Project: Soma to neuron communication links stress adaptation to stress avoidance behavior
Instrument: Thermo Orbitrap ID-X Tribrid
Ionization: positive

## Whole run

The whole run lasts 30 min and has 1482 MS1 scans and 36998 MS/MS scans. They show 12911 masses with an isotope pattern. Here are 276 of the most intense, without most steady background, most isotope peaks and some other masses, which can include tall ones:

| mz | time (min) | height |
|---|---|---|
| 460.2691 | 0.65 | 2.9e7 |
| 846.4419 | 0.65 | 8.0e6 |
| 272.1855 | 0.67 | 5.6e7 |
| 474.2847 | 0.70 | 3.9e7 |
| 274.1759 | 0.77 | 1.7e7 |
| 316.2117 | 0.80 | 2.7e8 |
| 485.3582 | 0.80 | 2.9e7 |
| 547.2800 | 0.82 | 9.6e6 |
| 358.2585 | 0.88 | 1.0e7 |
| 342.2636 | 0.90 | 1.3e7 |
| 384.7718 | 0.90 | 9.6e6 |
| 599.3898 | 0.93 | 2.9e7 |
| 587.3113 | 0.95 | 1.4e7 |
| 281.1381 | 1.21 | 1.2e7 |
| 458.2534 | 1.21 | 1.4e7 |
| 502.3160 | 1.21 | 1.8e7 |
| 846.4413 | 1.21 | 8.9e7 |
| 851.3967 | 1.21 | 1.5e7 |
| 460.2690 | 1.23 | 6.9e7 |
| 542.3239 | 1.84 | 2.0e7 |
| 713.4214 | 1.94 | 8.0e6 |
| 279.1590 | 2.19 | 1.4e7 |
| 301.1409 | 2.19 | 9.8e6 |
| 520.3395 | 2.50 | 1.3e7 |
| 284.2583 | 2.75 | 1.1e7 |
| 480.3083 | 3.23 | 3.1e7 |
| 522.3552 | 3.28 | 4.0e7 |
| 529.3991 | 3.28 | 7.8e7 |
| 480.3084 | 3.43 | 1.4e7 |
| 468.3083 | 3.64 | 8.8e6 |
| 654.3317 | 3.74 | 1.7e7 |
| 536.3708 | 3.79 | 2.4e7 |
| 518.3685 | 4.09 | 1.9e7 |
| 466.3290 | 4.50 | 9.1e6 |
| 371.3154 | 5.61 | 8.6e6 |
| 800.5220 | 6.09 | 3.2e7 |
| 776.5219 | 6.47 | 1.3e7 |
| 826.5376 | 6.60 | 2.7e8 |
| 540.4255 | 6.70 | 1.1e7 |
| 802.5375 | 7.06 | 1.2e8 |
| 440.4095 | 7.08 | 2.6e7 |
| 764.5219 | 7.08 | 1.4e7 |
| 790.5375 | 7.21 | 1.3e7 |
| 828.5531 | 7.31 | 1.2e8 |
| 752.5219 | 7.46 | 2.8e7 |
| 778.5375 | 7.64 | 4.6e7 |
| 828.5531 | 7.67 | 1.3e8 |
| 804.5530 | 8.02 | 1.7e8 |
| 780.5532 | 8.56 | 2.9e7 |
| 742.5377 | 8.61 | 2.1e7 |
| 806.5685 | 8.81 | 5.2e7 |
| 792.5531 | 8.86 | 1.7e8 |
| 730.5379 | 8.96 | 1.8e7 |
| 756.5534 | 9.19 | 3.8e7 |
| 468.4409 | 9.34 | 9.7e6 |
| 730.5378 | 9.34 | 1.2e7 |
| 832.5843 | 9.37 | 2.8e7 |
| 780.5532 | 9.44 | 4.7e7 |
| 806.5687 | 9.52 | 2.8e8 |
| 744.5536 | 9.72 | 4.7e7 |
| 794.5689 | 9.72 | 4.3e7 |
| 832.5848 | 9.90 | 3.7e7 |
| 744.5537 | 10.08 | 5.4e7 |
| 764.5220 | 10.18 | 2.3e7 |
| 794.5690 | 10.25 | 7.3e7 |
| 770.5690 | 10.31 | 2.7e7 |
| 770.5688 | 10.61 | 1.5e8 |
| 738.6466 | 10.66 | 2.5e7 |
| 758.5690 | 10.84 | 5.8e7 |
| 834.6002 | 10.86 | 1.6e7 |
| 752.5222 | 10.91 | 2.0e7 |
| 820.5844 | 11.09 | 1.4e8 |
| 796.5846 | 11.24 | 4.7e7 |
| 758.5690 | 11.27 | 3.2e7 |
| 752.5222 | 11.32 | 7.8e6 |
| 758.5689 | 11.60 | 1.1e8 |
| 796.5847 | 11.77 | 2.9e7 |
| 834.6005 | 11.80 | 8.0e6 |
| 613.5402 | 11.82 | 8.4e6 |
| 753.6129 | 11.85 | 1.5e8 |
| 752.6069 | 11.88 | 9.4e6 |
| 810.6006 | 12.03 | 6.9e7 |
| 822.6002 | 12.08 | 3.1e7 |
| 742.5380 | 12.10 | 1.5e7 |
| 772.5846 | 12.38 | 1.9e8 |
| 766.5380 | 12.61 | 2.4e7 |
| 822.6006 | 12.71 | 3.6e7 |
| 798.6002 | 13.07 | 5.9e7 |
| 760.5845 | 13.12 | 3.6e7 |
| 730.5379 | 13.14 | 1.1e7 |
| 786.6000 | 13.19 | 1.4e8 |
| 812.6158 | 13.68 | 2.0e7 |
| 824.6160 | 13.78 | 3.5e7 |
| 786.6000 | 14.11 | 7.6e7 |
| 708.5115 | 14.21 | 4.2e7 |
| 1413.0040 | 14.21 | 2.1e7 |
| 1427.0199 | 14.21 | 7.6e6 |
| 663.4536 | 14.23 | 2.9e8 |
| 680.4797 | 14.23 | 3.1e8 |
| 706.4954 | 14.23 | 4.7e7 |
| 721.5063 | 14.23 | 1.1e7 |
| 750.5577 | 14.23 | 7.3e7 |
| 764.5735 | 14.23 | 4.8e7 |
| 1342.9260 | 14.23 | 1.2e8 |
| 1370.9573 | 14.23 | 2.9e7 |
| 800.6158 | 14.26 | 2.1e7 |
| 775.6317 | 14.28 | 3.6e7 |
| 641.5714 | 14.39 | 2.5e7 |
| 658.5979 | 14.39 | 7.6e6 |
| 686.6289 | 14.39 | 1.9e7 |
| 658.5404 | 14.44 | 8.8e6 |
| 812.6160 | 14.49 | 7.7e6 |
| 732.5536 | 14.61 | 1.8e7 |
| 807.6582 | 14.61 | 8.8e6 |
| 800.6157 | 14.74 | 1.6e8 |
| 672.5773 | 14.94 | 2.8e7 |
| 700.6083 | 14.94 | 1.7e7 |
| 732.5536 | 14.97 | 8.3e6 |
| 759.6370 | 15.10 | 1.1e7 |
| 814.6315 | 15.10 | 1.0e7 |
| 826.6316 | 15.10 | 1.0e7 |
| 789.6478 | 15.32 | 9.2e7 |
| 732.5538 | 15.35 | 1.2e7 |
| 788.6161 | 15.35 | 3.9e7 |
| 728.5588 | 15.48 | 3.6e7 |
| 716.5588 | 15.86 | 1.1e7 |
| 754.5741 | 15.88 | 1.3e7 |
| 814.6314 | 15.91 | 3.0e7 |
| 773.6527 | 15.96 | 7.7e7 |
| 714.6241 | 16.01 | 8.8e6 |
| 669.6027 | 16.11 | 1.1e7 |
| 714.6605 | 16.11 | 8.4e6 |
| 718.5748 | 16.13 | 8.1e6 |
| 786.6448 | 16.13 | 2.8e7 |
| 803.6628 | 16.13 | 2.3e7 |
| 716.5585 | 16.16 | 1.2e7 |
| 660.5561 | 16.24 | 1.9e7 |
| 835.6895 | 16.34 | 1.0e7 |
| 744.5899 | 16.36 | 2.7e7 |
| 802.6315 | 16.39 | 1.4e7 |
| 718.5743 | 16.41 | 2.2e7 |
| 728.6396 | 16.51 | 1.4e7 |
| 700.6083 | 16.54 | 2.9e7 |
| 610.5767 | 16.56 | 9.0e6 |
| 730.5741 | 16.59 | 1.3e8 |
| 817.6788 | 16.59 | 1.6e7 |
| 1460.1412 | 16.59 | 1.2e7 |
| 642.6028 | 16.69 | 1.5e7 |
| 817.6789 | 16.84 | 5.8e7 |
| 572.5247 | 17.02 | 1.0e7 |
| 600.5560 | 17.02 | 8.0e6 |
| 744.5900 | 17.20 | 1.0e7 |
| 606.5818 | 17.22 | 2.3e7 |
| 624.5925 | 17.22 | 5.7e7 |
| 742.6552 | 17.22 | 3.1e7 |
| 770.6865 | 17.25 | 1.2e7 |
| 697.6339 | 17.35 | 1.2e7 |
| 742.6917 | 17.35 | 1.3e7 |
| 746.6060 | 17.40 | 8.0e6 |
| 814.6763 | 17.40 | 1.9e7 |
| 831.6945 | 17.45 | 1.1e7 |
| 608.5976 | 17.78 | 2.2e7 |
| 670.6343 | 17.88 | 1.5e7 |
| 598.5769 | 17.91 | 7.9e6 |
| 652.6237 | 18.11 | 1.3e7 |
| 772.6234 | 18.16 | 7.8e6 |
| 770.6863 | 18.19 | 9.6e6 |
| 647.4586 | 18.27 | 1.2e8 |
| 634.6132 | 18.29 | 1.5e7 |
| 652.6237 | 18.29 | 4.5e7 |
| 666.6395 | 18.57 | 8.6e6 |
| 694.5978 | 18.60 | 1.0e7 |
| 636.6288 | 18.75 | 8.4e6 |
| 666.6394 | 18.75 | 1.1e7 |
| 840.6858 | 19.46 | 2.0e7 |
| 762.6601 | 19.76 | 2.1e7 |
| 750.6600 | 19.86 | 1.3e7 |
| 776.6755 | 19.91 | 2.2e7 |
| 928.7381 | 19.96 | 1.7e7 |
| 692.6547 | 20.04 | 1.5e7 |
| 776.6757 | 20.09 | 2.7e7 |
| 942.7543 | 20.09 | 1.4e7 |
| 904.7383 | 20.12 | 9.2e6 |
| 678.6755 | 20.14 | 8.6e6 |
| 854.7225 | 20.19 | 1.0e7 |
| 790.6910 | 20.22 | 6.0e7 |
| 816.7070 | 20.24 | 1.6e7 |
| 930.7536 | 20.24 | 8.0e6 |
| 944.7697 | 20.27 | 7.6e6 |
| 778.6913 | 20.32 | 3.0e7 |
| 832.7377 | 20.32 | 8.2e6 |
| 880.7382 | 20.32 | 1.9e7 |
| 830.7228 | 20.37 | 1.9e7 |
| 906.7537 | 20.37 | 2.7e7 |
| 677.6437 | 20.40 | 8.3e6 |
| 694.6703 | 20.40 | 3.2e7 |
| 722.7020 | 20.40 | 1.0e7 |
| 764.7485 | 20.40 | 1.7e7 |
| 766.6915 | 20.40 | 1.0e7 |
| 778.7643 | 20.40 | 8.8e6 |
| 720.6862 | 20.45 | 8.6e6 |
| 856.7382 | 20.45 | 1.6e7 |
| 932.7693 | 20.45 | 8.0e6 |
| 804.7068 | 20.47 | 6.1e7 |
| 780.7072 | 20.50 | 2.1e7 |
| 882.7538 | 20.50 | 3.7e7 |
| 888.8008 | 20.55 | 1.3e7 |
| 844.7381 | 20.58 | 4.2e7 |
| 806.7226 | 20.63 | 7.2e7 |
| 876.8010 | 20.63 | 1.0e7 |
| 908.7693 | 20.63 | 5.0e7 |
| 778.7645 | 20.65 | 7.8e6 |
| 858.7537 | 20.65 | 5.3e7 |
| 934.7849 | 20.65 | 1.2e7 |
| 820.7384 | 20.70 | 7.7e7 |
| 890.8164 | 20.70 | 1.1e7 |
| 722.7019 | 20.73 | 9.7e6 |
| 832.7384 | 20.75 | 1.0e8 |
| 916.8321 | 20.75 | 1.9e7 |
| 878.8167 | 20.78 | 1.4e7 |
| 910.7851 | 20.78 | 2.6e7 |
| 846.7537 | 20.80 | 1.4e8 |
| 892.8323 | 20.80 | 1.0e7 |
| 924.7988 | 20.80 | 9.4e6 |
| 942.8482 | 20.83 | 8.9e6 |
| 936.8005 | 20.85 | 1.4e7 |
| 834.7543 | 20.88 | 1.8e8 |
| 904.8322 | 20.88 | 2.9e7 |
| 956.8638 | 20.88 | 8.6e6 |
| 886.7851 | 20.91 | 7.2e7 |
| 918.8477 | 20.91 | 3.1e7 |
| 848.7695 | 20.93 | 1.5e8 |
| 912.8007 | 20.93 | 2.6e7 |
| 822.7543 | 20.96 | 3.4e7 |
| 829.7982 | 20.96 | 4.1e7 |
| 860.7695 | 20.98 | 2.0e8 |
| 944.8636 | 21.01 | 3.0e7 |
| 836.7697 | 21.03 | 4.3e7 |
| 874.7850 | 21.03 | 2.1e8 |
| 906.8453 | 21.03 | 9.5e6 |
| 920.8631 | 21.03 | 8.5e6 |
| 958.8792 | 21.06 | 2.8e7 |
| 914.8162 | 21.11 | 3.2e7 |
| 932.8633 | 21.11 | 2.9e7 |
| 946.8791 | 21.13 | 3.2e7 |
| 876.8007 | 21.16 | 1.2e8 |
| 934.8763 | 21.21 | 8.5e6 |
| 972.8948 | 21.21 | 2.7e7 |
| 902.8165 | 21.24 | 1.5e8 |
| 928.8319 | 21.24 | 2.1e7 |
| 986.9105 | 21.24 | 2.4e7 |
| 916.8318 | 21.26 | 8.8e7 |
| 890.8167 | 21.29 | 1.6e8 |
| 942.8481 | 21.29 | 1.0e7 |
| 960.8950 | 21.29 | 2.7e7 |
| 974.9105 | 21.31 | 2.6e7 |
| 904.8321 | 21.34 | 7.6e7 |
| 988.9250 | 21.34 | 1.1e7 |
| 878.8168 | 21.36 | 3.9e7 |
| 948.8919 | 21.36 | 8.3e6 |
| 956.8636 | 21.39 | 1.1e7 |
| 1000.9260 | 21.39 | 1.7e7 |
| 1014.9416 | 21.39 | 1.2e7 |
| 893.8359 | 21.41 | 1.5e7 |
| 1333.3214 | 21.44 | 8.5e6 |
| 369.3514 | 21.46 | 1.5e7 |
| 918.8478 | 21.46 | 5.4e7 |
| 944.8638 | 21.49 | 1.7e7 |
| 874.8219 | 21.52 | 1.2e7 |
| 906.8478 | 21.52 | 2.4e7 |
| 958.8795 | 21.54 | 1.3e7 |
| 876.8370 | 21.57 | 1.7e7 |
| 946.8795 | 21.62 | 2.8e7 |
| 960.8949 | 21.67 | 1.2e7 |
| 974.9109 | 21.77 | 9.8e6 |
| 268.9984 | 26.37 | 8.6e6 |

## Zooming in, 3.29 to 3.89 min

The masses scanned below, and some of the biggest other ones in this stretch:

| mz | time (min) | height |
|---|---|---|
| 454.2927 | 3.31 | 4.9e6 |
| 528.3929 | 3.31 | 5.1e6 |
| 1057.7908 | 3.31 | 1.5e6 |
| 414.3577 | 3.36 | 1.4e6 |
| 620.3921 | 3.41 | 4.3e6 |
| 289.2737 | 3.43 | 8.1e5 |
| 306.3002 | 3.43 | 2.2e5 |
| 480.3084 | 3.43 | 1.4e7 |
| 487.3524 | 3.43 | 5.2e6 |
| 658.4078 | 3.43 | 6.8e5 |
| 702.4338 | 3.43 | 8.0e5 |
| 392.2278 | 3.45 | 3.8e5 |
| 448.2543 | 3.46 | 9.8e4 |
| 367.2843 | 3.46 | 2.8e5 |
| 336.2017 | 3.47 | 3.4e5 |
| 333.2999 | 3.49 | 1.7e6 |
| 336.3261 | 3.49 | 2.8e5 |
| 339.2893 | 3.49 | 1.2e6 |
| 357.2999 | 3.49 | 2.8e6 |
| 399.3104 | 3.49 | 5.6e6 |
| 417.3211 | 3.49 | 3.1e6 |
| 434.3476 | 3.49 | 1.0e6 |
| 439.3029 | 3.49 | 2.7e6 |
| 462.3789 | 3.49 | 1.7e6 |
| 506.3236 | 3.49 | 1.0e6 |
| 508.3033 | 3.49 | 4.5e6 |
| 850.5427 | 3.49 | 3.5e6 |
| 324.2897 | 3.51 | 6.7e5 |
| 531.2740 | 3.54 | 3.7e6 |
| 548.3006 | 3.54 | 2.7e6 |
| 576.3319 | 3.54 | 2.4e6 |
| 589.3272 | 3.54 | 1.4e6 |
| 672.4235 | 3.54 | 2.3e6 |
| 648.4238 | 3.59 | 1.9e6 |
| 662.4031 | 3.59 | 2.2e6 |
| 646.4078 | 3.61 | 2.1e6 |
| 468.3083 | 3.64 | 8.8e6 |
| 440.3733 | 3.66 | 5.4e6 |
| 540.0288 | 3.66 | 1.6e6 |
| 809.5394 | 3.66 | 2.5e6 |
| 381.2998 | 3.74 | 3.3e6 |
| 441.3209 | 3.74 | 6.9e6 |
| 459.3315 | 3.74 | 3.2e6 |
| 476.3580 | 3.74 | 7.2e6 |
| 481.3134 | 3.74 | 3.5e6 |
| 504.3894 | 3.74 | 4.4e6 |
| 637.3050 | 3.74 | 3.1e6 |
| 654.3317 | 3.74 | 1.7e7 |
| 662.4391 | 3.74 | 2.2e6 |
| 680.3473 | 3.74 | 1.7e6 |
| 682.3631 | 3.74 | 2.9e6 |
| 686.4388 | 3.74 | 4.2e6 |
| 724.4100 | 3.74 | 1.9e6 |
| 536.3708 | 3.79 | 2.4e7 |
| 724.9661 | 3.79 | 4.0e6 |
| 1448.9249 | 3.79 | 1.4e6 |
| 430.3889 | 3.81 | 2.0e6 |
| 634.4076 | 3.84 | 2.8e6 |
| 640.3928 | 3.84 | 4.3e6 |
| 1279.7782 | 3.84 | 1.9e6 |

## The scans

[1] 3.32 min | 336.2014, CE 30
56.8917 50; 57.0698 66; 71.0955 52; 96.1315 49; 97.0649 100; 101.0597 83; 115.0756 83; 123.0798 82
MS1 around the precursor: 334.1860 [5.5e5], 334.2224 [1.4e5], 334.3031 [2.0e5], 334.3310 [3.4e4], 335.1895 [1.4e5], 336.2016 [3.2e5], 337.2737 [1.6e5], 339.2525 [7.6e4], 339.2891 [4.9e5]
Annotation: Ion C15H30NO7+, likely [M+NH4]+ of C15H26O7; structure open. Estimated probability 0.71.
Assigned peaks: 57.0698 = C4H9+; 97.0649 = C6H9O+; 101.0597 = C5H9O2+; 115.0756 = C6H11O2+; 123.0798 = C8H11O+

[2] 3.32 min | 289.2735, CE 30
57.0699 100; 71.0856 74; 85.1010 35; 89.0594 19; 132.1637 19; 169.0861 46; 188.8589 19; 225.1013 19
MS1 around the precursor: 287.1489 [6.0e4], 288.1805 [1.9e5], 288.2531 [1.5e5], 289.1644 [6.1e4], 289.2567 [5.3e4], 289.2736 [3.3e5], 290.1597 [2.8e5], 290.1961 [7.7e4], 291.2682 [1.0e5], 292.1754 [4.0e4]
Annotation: Ion C17H37O3+, likely [M+H]+ of C17H36O3; structure open. Estimated probability 0.73.
Assigned peaks: 57.0699 = C4H9+; 71.0856 = C5H11+; 85.1010 = C6H13+

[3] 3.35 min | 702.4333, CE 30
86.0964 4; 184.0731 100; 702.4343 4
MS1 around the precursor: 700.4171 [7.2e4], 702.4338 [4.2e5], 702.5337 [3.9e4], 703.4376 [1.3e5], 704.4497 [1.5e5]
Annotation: A weak lead: PS 30:3, C36H64NO10P, [M+H]+. Estimated probability 0.54.
Assigned peaks: 184.0731 = C5H15NO4P+; 702.4343 = C36H65NO10P+ precursor

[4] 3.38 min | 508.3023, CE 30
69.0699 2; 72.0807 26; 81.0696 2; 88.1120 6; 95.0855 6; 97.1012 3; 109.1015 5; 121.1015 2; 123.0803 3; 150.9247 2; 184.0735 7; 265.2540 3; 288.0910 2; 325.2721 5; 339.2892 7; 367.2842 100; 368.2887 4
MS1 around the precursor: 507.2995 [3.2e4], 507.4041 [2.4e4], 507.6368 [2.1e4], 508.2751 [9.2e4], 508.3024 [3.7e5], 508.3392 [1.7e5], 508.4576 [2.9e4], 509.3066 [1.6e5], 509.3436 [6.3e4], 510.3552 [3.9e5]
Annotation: Composition C24H47NO8P+; not identified further. Estimated probability 1.00.
Assigned peaks: 72.0807 = C4H10N+; 88.1120 = C5H14N+; 95.0855 = C7H11+; 109.1015 = C8H13+; 184.0735 = C5H15NO4P+; 339.2892 = C21H39O3+ loss of C3H8NO5P; 367.2842 = C22H39O4+ loss of C2H8NO4P

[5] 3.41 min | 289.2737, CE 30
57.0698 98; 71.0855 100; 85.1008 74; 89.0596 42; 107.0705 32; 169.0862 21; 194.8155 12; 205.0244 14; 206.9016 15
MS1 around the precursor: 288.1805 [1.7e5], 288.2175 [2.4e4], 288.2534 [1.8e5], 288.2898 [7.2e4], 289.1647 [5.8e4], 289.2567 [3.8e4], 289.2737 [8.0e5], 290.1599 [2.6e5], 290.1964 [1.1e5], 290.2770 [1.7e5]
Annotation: Ion C17H37O3+, likely [M+H]+ of C17H36O3; structure open. Estimated probability 0.97.
Chance of each structure for C17H36O3 [M+H]+: 27% 2-(2-tridecoxyethoxy)ethanol, CCCCCCCCCCCCCOCCOCCO; 73% other
Assigned peaks: 57.0698 = C4H9+; 71.0855 = C5H11+; 85.1008 = C6H13+; 107.0705 = C4H11O3+ loss of C13H26

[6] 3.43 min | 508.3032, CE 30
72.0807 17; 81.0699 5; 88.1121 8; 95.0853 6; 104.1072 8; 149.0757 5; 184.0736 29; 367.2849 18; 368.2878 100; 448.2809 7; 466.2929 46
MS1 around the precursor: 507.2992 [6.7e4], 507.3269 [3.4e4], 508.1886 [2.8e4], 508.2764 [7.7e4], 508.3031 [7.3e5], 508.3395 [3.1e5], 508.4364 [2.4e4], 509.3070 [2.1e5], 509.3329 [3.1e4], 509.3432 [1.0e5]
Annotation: Composition C24H47NO8P+; not identified further. This scan alone may not settle the call. Estimated probability 0.98.
Assigned peaks: 72.0807 = C4H10N+; 81.0699 = C6H9+; 88.1121 = C5H14N+; 95.0853 = C7H11+; 104.1072 = C5H14NO+; 184.0736 = C5H15NO4P+; 448.2809 = C22H43NO6P+ loss of C2H4O2; 466.2929 = C22H45NO7P+ loss of C2H2O

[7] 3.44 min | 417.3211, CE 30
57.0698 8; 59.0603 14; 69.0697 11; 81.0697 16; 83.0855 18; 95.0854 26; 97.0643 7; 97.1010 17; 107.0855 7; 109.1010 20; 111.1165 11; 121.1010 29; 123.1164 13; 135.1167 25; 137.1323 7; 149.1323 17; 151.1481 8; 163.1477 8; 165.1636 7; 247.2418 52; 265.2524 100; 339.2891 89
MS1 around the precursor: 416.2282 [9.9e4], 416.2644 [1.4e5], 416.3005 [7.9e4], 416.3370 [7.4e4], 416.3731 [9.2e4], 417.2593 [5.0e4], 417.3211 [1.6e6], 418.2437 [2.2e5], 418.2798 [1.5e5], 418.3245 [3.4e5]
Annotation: Ion C23H45O6+, likely [M+H]+ of C23H44O6; structure open. Estimated probability 0.99.
Assigned peaks: 57.0698 = C4H9+; 69.0697 = C5H9+; 81.0697 = C6H9+; 83.0855 = C6H11+; 95.0854 = C7H11+; 97.0643 = C6H9O+; 97.1010 = C7H13+; 107.0855 = C8H11+; 109.1010 = C8H13+; 111.1165 = C8H15+; 121.1010 = C9H13+; 123.1164 = C9H15+; 135.1167 = C10H15+; 137.1323 = C10H17+; 149.1323 = C11H17+; 151.1481 = C11H19+; 163.1477 = C12H19+; 165.1636 = C12H21+; 265.2524 = C18H33O+ loss of C5H12O5; 339.2891 = C21H39O3+ loss of C2H6O3

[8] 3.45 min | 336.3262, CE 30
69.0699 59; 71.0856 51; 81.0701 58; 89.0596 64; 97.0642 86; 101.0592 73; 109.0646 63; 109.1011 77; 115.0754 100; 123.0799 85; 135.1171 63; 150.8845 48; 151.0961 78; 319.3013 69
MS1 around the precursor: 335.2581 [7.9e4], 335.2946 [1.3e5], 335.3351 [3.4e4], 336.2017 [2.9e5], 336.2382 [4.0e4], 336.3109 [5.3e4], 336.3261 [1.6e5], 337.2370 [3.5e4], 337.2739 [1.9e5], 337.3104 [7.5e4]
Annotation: Ion formula probably C22H42NO+. The call may need more than this one scan. Estimated probability 0.60. The spectrum may be mixed.
Assigned peaks: 69.0699 = C5H9+; 71.0856 = C5H11+; 81.0701 = C6H9+; 97.0642 = C6H9O+; 109.0646 = C7H9O+; 109.1011 = C8H13+; 123.0799 = C8H11O+; 135.1171 = C10H15+

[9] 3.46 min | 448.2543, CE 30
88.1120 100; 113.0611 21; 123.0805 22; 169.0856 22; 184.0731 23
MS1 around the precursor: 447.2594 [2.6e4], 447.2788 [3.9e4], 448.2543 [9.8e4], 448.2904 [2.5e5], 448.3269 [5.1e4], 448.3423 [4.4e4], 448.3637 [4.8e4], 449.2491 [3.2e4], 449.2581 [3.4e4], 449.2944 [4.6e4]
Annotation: Ranked ion formulas (unconfirmed): C21H38NO9+ 0.75. If C21H38NO9+: assigned product ions: 169.0856 C9H13O3+, 123.0805 C8H11O+. The spectrum may be mixed.

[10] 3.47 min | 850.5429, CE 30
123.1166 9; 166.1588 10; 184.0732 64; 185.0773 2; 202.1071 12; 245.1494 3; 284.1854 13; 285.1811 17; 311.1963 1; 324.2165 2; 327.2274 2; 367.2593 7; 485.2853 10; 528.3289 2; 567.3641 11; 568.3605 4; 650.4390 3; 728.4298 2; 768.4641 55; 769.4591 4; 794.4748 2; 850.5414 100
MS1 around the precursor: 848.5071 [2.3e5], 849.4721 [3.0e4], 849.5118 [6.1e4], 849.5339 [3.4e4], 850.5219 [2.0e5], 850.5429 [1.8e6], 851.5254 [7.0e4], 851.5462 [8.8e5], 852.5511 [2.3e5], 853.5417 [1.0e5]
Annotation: Fragments with one fitting formula: 166.1588 C11H20N+, 123.1166 C9H15+.

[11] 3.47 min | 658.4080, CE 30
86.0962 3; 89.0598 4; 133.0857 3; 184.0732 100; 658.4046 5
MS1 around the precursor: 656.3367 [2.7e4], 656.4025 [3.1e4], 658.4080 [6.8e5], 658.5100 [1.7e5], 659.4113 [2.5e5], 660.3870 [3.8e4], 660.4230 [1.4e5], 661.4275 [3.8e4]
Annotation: A weak lead: PS O-28:4, C34H60NO9P, [M+H]+. Estimated probability 0.57.
Assigned peaks: 184.0732 = C5H15NO4P+; 658.4046 = C34H61NO9P+ precursor

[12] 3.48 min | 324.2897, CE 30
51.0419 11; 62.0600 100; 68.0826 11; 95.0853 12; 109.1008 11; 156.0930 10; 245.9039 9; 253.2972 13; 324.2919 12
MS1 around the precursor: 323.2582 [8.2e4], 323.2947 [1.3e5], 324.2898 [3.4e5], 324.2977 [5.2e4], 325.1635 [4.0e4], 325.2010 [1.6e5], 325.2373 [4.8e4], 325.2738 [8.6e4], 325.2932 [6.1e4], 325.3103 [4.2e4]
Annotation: Fragments are those of a N-acylethanolamine. Mass fits NAE 18:2, C20H37NO2, as [M+H]+.
Assigned peaks: 62.0600 = C2H8NO+; 95.0853 = C7H11+; 109.1008 = C8H13+; 324.2919 = C20H38NO2+ precursor

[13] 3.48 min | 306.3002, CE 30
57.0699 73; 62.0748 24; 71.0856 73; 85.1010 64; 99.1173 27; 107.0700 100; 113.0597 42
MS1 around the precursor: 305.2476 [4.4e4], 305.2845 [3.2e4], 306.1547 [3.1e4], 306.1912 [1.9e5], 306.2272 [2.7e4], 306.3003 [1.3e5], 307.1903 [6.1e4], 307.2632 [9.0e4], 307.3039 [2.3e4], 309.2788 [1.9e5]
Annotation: Elutes with scan 2, and the two masses fit one molecule, C17H36O3, as [M+H]+ there and [M+NH4]+ here. That would make the ion C17H40NO3+.
Chance of each structure for C17H36O3 [M+NH4]+: 7% 2-[2-(11-methyldodecoxy)ethoxy]ethanol, CC(C)CCCCCCCCCCOCCOCCO; 6% 2-(2-tridecoxyethoxy)ethanol, CCCCCCCCCCCCCOCCOCCO; 87% other
Assigned peaks: 57.0699 = C4H9+; 71.0856 = C5H11+; 85.1010 = C6H13+; 99.1173 = C7H15+; 107.0700 = C4H11O3+ loss of C13H29N

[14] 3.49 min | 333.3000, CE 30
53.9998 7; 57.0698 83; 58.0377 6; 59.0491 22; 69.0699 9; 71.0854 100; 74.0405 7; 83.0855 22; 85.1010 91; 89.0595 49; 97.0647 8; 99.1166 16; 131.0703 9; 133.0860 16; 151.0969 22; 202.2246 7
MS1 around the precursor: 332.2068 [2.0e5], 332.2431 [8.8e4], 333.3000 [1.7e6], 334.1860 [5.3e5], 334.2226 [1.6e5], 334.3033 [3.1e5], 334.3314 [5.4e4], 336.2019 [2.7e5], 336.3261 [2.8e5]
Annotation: Ion C19H41O4+, likely [M+H]+ of C19H40O4; structure open. Estimated probability 0.95. Class: Organooxygen compounds.
Chance of each structure for C19H40O4 [M+H]+: 38% 2-[2-(2-tridecoxyethoxy)ethoxy]ethanol, CCCCCCCCCCCCCOCCOCCOCCO; 4% 2-[2-[2-(11-methyldodecoxy)ethoxy]ethoxy]ethanol, CC(C)CCCCCCCCCCOCCOCCOCCO; 58% other
Assigned peaks: 57.0698 = C4H9+; 59.0491 = C3H7O+; 69.0699 = C5H9+; 71.0854 = C5H11+; 83.0855 = C6H11+; 85.1010 = C6H13+; 97.0647 = C6H9O+; 99.1166 = C7H15+; 131.0703 = C6H11O3+; 151.0969 = C6H15O4+ loss of C13H26

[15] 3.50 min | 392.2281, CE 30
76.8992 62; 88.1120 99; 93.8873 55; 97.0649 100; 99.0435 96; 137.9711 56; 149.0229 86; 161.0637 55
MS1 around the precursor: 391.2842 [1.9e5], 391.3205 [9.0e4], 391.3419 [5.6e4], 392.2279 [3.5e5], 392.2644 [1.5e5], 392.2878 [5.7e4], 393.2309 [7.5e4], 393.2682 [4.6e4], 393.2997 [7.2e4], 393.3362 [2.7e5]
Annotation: Ion formula probably C18H34NO8+. This scan alone may not settle the call. Estimated probability 0.73.
Assigned peaks: 88.1120 = C5H14N+; 97.0649 = C6H9O+; 99.0435 = C5H7O2+; 149.0229 = C8H5O3+

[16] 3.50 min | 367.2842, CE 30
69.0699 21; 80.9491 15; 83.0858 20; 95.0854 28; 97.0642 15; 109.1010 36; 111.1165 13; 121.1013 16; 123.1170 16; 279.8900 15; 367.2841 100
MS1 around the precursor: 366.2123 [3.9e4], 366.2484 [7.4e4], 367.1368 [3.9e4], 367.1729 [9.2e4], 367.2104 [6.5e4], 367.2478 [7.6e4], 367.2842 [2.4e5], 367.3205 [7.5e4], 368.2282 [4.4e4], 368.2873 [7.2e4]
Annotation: Composition C22H39O4+; not identified further. Estimated probability 0.93.
Assigned peaks: 69.0699 = C5H9+; 83.0858 = C6H11+; 95.0854 = C7H11+; 97.0642 = C6H9O+; 109.1010 = C8H13+; 111.1165 = C8H15+; 121.1013 = C9H13+; 123.1170 = C9H15+; 367.2841 = C22H39O4+ precursor

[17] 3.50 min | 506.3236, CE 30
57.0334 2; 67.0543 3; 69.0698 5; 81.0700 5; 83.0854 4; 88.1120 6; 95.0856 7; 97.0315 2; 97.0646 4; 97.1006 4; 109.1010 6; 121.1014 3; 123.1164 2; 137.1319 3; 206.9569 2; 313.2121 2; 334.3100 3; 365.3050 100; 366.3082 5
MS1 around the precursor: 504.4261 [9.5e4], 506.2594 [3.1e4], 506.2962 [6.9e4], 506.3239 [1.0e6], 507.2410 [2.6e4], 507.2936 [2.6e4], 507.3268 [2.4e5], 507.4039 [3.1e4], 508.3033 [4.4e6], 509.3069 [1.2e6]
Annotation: lysophosphatidylethanolamine; LPE 20:2; C25H48NO7P; [M+H]+.
Assigned peaks: 69.0698 = C5H9+; 81.0700 = C6H9+; 88.1120 = C5H14N+; 95.0856 = C7H11+; 109.1010 = C8H13+; 365.3050 = C23H41O3+ loss of C2H8NO4P

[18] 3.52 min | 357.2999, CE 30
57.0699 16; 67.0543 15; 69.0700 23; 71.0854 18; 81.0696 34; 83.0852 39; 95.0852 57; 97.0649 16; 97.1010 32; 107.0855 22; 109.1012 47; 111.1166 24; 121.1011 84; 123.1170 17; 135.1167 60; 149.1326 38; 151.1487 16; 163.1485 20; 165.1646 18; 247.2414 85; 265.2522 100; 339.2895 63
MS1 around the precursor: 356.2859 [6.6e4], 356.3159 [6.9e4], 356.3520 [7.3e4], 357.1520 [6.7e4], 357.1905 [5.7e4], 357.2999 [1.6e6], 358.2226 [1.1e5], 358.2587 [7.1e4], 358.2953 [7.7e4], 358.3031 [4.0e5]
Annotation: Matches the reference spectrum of MG 18:1: C21H40O4, ion [M+H]+.
Assigned peaks: 57.0699 = C4H9+; 67.0543 = C5H7+; 69.0700 = C5H9+; 71.0854 = C5H11+; 81.0696 = C6H9+; 83.0852 = C6H11+; 95.0852 = C7H11+; 97.0649 = C6H9O+; 97.1010 = C7H13+; 107.0855 = C8H11+; 109.1012 = C8H13+; 111.1166 = C8H15+; 121.1011 = C9H13+; 123.1170 = C9H15+; 135.1167 = C10H15+; 149.1326 = C11H17+; 151.1487 = C11H19+; 163.1485 = C12H19+; 247.2414 = C18H31+; 265.2522 = C18H33O+ loss of C3H8O3; 339.2895 = C21H39O3+ loss of H2O

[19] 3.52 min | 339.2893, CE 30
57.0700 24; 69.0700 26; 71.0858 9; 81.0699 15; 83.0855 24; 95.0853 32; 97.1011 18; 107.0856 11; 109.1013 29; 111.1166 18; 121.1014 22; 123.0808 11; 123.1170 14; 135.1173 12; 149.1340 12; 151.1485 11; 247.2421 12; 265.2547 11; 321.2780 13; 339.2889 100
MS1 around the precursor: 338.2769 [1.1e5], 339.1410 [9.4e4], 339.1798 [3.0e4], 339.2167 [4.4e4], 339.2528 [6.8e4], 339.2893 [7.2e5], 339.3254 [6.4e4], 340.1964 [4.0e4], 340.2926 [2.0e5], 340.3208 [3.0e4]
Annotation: Elutes with scan 18, and together they fit one molecule, C21H40O4, as [M+H]+ there and [M+H-H2O]+ here. So this ion is probably C21H39O3+.
Assigned peaks: 57.0700 = C4H9+; 69.0700 = C5H9+; 71.0858 = C5H11+; 81.0699 = C6H9+; 83.0855 = C6H11+; 95.0853 = C7H11+; 97.1011 = C7H13+; 107.0856 = C8H11+; 109.1013 = C8H13+; 111.1166 = C8H15+; 121.1014 = C9H13+; 123.0808 = C8H11O+; 123.1170 = C9H15+; 135.1173 = C10H15+; 151.1485 = C11H19+ loss of C10H20O3; 247.2421 = C18H31+ loss of C3H8O3; 321.2780 = C21H37O2+ loss of H2O; 339.2889 = C21H39O3+ precursor

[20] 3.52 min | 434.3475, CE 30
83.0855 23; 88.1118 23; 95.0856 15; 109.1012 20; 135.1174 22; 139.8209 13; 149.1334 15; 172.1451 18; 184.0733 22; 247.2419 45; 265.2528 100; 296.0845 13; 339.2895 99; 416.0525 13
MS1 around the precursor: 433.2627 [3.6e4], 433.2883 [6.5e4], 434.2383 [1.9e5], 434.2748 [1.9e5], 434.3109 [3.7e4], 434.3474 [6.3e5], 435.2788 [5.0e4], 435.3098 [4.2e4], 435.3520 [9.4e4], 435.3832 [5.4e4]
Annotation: Ion formula probably C23H48NO6+. Estimated probability 0.58.
Assigned peaks: 83.0855 = C6H11+; 95.0856 = C7H11+; 109.1012 = C8H13+; 135.1174 = C10H15+; 339.2895 = C21H39O3+

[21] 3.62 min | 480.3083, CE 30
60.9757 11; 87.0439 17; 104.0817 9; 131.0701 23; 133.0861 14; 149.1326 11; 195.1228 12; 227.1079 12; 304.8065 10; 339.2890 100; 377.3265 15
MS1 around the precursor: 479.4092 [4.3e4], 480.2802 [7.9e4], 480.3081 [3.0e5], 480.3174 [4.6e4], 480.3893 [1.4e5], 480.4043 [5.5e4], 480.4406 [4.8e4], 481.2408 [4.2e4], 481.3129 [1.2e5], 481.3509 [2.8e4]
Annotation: Composition C23H47NO7P+; not identified further. Estimated probability 0.98.
Assigned peaks: 87.0439 = C4H7O2+; 131.0701 = C6H11O3+; 133.0861 = C6H13O3+; 149.1326 = C11H17+; 339.2890 = C21H39O3+ loss of C2H8NO4P

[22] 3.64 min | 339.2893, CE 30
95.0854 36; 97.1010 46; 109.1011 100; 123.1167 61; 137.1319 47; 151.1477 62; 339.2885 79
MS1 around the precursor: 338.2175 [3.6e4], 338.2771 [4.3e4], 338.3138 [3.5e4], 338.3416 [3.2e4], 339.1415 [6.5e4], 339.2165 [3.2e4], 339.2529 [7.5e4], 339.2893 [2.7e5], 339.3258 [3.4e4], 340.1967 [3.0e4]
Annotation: Comes out with scan 18, and the two masses fit one molecule, C21H40O4, as [M+H]+ there and [M+H-H2O]+ here. The ion is then C21H39O3+.
Assigned peaks: 95.0854 = C7H11+; 97.1010 = C7H13+; 109.1011 = C8H13+; 123.1167 = C9H15+; 137.1319 = C10H17+; 151.1477 = C11H19+ loss of C10H20O3; 339.2885 = C21H39O3+ precursor

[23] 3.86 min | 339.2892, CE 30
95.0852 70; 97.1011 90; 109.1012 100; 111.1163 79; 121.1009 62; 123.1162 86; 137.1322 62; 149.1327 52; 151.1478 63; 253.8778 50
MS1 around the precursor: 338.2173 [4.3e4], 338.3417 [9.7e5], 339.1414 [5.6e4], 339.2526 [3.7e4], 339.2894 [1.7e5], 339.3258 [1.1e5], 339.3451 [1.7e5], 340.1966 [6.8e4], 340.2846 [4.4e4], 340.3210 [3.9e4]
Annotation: This mass peaks at the same time as that of scan 18, and the two masses fit one molecule, C21H40O4, as [M+H]+ there and [M+H-H2O]+ here. The ion is then C21H39O3+.
Assigned peaks: 95.0852 = C7H11+; 97.1011 = C7H13+; 109.1012 = C8H13+; 111.1163 = C8H15+; 121.1009 = C9H13+; 123.1162 = C9H15+; 137.1322 = C10H17+; 149.1327 = C11H17+ loss of C10H22O3; 151.1478 = C11H19+ loss of C10H20O3

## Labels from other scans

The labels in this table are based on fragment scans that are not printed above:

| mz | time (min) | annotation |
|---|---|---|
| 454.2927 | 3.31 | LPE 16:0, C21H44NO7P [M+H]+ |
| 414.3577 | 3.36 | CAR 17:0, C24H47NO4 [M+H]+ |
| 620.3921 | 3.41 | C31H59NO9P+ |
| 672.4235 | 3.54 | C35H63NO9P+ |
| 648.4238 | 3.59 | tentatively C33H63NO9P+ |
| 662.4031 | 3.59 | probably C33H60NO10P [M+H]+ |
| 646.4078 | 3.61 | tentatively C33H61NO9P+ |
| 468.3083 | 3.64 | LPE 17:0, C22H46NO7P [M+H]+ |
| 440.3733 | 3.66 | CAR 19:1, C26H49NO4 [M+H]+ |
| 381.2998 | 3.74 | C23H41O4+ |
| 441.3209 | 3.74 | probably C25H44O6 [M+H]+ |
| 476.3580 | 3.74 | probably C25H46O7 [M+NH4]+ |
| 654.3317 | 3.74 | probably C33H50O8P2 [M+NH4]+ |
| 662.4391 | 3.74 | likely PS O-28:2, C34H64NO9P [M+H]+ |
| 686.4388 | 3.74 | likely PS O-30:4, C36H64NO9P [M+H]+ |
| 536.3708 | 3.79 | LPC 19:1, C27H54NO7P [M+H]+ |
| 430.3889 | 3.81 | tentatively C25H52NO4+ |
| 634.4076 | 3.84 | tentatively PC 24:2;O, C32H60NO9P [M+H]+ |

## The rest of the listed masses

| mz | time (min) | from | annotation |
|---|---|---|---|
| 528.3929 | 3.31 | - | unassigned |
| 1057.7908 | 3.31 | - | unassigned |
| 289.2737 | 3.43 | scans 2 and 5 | probably C17H36O3 [M+H]+ |
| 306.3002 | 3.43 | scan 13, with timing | probably [M+NH4]+ of the molecule that gives 289.2737 (C17H36O3) |
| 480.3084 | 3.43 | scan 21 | C23H47NO7P+ |
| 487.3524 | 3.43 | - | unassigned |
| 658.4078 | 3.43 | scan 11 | tentatively PS O-28:4, C34H60NO9P [M+H]+ |
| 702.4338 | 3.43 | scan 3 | tentatively PS 30:3, C36H64NO10P [M+H]+ |
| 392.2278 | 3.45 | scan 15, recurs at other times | tentatively C18H34NO8+ (perhaps background, or a peak's tail) |
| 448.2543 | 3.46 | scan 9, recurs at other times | unassigned (perhaps background, or a peak's tail) |
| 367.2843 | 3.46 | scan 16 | C22H39O4+ |
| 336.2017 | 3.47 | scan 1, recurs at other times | probably C15H26O7 [M+NH4]+ (perhaps background, or a peak's tail) |
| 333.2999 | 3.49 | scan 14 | probably C19H40O4 [M+H]+ |
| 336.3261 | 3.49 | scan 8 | tentatively C22H42NO+ (the spectrum may be mixed) |
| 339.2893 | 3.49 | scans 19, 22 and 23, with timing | probably [M+H-H2O]+ of the molecule that gives 357.2999 (putatively MG 18:1) |
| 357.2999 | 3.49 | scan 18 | putatively MG 18:1, C21H40O4 [M+H]+ |
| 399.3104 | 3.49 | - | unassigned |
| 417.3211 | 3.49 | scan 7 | probably C23H44O6 [M+H]+ |
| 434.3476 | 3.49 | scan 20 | tentatively C23H48NO6+ |
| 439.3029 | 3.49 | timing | probably [M+Na]+ of the molecule that gives 417.3211 (C23H44O6) |
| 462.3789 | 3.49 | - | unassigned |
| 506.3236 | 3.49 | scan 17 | LPE 20:2, C25H48NO7P [M+H]+ |
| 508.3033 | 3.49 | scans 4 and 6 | C24H47NO8P+ |
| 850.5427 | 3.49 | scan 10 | unassigned |
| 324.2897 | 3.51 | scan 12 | NAE 18:2, C20H37NO2 [M+H]+ |
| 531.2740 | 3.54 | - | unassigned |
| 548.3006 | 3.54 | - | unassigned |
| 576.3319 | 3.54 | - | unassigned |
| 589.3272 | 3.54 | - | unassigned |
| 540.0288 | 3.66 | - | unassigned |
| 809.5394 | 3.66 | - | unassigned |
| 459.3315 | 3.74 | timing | probably [M+H]+ of the molecule that gives 476.3580 (C25H46O7) |
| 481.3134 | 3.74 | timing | probably [M+Na]+ of the molecule that gives 476.3580 (C25H46O7) |
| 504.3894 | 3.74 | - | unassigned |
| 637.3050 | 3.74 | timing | probably [M+H]+ of the molecule that gives 654.3317 (C33H50O8P2) |
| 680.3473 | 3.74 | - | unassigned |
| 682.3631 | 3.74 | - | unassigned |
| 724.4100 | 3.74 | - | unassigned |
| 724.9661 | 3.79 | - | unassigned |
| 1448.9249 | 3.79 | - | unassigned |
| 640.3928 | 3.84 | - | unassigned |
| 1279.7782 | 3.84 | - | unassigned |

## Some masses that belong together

- At 3.43 min, 2 masses probably come from one molecule, C17H36O3: 289.2737 [M+H]+ and 306.3002 [M+NH4]+.
- At 3.49 min, 2 masses probably come from one molecule, putatively MG 18:1 (C21H40O4): 357.2999 [M+H]+ and 339.2893 [M+H-H2O]+.
- At 3.49 min, 2 masses probably come from one molecule, C23H44O6: 417.3211 [M+H]+ and 439.3029 [M+Na]+.
- At 3.74 min, 2 masses probably come from one molecule, C33H50O8P2: 654.3317 [M+NH4]+ and 637.3050 [M+H]+.
- At 3.74 min, 3 masses probably come from one molecule, C25H46O7: 476.3580 [M+NH4]+, 459.3315 [M+H]+ and 481.3134 [M+Na]+.